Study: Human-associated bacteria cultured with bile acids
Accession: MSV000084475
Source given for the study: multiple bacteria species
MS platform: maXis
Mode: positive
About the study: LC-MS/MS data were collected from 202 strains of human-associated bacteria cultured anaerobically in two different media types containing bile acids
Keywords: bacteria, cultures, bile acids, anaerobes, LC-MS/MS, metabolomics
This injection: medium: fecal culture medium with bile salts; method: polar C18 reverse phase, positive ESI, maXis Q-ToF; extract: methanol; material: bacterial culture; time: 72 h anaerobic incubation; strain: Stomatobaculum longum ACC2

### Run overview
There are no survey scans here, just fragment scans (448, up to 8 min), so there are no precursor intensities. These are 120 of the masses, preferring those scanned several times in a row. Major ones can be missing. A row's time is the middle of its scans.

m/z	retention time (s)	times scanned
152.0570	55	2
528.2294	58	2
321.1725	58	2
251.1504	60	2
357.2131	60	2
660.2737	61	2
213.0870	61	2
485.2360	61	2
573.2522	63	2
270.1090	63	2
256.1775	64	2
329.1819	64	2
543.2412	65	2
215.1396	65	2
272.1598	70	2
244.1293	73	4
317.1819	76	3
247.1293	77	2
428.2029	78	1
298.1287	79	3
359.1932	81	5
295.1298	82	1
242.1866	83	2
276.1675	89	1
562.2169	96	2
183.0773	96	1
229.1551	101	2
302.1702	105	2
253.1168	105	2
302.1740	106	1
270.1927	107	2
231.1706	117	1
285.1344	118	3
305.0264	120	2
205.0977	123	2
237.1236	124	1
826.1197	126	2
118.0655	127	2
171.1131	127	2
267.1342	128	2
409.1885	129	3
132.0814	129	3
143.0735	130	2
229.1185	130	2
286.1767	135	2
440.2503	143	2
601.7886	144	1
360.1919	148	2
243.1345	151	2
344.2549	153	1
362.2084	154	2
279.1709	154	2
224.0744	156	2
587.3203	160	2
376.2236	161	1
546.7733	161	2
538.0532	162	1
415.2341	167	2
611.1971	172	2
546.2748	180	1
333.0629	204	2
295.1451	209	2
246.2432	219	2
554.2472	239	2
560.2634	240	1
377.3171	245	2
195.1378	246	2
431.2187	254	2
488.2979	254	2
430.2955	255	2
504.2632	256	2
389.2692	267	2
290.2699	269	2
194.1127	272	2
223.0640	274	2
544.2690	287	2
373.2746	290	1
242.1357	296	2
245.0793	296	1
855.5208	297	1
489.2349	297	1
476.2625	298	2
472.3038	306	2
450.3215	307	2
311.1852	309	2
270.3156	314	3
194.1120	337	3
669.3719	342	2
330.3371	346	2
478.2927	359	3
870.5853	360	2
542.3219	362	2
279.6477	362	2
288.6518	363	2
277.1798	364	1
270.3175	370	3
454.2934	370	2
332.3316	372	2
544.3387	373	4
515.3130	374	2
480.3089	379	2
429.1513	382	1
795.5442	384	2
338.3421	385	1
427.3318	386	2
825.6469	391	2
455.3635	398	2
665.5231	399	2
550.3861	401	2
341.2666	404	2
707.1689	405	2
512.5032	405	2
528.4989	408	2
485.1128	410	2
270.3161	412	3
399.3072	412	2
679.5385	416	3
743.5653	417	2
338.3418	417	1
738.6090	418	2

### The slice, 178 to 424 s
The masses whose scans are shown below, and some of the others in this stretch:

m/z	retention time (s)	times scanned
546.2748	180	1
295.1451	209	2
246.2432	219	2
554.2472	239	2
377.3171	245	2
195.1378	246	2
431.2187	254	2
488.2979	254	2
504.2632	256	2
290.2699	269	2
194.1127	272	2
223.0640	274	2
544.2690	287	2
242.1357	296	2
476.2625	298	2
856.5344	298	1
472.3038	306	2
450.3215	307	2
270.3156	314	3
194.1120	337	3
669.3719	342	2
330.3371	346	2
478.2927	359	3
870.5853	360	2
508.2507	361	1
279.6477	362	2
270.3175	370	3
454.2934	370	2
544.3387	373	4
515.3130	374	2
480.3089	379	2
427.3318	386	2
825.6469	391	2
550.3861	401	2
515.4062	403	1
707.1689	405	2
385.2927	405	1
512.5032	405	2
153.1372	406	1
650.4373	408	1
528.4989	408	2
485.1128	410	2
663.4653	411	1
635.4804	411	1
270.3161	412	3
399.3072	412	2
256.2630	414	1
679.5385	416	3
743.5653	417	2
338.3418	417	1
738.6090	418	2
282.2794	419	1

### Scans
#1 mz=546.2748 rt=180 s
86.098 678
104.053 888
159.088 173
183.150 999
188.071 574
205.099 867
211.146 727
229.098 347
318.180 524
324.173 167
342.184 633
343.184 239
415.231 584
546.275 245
Best ion formula, uncertain: C27H40N5O5S+. Confidence 0.77.

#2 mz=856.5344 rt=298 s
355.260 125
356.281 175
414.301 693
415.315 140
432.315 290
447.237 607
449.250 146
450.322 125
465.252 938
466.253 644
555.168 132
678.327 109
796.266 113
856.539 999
No confident formula. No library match.

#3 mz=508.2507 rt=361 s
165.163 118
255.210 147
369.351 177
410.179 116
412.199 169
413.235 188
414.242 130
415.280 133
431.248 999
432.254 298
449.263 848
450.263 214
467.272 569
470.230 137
Low-mass fragments fit 165.163 C12H21+. No confident formula. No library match.

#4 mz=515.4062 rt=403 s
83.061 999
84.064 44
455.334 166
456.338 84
Low-mass fragments fit 83.061 C4H7N2+. Tentative formulas, best first: C28H55N2O6+ 0.10. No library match.

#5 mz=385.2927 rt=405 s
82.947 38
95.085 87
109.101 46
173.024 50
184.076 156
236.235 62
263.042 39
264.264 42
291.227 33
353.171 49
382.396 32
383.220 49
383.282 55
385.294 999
Reads as siloxane background ion. A better scan would help confirm this. Confidence 0.88.

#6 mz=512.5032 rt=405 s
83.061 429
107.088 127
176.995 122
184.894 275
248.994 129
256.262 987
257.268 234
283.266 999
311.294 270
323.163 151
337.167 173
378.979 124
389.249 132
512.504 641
Best ion formula, uncertain: C32H66NO3+. Some main peaks are unassigned, so the spectrum may be mixed.

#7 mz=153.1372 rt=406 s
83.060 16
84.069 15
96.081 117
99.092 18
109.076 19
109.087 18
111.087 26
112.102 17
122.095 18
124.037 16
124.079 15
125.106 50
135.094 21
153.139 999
Precursor loses C2H4 to 125.106, CH5N to 122.095. Low-mass fragments fit 109.076 C6H9N2+, 99.092 C5H11N2+, 96.081 C6H10N+, 83.060 C4H7N2+. No confident formula. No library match.

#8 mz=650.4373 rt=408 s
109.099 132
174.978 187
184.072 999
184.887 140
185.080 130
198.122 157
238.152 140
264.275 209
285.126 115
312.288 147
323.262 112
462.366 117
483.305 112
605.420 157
Best ion formula, uncertain: C33H65NO9P+. A better scan would help confirm this. Confidence 0.88.

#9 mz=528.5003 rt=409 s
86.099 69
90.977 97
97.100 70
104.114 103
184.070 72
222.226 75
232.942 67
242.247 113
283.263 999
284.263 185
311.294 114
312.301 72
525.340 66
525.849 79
Assigned product ions: 311.294 C20H39O2+, 283.263 C18H35O2+, 97.100 C7H13+. Best ion formula, uncertain: C32H66NO4+. Confidence 0.53. Likely class: Fatty Acyls.
Structure candidates for C32H62O4 [M+NH4]+, most likely first: ethyl 12-dodecanoyloxyoctadecanoate, CCCCCCCCCCCC(=O)OC(CCCCCC)CCCCCCCCCCC(=O)OCC: 0.14; 5-tetradecanoyloxyoctadecanoic acid, CCCCCCCCCCCCCC(=O)OC(CCCCCCCCCCCCC)CCCC(=O)O: 0.05; 4-tetradecanoyloxybutyl tetradecanoate, CCCCCCCCCCCCCC(=O)OCCCCOC(=O)CCCCCCCCCCCCC: 0.05; dinonan-5-yl 7-methyltridecanedioate, CCCCC(CCCC)OC(=O)CCCCCC(C)CCCCCC(=O)OC(CCCC)CCCC: 0.04; none of these: 0.72

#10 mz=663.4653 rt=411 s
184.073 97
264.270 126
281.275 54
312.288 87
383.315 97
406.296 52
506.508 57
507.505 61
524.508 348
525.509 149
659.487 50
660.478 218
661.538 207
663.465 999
No confident formula. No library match.

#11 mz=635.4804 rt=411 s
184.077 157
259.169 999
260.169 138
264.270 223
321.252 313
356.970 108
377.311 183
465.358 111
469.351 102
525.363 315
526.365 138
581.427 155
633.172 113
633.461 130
Best ion formula, uncertain: C40H63N2O4+. A better scan would help confirm this.

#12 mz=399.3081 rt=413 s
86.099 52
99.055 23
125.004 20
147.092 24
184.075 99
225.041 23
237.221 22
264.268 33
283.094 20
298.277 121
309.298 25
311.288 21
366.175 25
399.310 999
Low-mass fragments fit 147.092 C9H11N2+, 99.055 C4H7N2O+. No confident formula. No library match.

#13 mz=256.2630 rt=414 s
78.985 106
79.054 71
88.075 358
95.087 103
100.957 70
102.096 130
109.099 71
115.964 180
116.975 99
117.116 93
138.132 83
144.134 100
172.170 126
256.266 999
Low-mass fragments fit 88.075 C4H10NO+. No confident formula. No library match.

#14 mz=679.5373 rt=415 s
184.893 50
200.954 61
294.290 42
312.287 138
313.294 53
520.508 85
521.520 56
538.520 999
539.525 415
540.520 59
Precursor loses C2H8NO4P to 538.520. Ion C36H76N2O7P+, likely [M+H]+ of C36H75N2O7P; structure open. A better scan would help confirm this. Confidence 0.72.

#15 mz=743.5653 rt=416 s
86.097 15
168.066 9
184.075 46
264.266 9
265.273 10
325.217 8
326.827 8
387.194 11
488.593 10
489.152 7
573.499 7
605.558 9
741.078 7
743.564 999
Low-mass fragments fit 168.066 C8H10NO3+, 86.097 C5H12N+. No confident formula. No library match.

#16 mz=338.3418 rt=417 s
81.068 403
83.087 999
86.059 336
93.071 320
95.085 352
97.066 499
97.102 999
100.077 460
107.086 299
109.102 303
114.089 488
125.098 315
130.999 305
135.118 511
Composition C22H44NO+; not identified further. A better scan would help confirm this.

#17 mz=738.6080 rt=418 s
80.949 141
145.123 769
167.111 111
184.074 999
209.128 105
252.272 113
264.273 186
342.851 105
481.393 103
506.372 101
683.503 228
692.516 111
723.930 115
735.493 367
Low-mass fragments fit 145.123 C8H17O2+. No confident formula. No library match.

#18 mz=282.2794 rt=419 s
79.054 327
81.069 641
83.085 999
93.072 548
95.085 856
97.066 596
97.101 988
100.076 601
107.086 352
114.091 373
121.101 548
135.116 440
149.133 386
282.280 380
Ion C18H36NO+, likely [M+H]+ of C18H35NO; structure open. Confidence 0.73. Likely class: Fatty Acyls.

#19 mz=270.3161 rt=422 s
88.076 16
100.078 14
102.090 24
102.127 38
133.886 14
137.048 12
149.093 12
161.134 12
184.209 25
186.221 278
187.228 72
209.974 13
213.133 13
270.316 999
Composition C18H40N+; not identified further. A better scan would help confirm this.

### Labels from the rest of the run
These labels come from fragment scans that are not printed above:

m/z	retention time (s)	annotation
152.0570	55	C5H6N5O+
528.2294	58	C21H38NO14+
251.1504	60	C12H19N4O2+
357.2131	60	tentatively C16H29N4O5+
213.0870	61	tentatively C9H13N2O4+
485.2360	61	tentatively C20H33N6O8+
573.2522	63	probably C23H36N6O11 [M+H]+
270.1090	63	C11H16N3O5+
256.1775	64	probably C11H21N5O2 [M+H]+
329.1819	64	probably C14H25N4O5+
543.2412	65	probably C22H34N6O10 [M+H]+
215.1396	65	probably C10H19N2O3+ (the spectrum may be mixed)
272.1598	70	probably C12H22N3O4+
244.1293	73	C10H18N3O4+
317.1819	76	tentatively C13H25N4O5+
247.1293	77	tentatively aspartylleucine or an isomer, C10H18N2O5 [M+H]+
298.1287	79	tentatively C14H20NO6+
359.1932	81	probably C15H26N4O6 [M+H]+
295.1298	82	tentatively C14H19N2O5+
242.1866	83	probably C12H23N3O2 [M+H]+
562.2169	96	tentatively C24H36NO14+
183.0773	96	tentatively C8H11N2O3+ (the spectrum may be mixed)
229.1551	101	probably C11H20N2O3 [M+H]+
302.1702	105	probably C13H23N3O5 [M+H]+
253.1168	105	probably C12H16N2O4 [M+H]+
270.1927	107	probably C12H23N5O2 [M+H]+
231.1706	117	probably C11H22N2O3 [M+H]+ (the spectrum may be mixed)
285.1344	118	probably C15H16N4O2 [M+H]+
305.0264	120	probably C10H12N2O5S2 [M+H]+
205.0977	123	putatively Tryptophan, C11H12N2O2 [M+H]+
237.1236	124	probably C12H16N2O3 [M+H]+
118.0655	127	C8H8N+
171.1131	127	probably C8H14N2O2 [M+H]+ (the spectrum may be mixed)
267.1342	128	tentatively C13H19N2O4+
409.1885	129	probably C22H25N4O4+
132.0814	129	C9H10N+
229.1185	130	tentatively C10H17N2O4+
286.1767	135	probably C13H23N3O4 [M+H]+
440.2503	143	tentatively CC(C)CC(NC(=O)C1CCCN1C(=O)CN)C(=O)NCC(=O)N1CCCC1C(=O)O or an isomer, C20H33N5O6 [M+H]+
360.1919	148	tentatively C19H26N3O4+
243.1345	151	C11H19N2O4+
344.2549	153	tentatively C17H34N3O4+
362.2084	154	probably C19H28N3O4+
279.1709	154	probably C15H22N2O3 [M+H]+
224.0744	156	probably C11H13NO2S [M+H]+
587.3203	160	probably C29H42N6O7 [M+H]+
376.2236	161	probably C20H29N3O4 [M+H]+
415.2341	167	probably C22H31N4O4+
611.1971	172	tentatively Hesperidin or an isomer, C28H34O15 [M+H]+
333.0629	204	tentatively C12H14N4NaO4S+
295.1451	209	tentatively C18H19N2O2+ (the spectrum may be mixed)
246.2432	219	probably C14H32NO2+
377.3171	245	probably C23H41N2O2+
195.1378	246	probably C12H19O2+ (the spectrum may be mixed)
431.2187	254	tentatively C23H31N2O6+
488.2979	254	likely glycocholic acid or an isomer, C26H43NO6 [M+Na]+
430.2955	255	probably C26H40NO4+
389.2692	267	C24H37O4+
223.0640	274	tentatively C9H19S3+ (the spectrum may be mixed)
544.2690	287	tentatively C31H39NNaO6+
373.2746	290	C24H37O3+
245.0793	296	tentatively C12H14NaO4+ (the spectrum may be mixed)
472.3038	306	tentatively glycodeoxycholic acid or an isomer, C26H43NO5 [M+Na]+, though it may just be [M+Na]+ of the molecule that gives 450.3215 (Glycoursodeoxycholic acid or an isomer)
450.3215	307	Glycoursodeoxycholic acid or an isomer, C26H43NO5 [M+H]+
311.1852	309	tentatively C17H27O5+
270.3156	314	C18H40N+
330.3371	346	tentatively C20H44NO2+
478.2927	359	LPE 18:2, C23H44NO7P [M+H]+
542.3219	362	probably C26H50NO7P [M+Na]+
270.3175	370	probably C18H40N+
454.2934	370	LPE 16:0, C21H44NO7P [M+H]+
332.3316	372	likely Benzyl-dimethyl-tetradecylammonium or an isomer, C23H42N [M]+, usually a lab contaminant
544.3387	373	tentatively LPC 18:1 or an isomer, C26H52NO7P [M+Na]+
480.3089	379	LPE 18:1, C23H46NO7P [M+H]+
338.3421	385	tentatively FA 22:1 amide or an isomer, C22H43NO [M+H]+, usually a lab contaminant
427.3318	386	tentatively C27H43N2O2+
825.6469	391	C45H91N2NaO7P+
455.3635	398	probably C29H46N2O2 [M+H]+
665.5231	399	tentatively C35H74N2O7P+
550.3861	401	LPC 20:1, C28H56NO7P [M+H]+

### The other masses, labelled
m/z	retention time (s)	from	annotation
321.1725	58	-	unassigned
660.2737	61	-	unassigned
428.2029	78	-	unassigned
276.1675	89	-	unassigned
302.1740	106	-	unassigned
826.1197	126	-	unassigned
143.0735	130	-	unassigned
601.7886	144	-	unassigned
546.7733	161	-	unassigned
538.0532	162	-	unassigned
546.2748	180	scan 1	tentatively C27H40N5O5S+
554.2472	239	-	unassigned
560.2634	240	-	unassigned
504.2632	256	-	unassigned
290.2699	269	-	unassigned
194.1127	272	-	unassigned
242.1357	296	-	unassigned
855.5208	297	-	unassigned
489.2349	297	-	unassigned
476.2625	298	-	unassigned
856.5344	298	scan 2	unassigned
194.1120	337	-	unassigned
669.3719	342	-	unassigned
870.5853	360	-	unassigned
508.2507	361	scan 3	unassigned
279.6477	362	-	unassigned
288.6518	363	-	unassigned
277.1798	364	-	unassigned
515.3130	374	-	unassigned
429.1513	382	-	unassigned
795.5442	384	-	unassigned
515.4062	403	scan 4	unassigned
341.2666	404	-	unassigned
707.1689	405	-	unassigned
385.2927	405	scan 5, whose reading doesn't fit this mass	unassigned
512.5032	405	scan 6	tentatively C32H66NO3+ (the spectrum may be mixed)
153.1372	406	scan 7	unassigned
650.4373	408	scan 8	tentatively C33H65NO9P+
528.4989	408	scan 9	tentatively C32H66NO4+
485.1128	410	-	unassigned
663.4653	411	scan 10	unassigned
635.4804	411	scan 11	tentatively C40H63N2O4+
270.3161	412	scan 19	probably C18H40N+
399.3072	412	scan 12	unassigned
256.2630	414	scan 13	unassigned
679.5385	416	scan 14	probably C36H75N2O7P [M+H]+
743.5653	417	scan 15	unassigned
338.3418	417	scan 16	probably C22H44NO+
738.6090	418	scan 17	unassigned
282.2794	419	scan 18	probably C18H35NO [M+H]+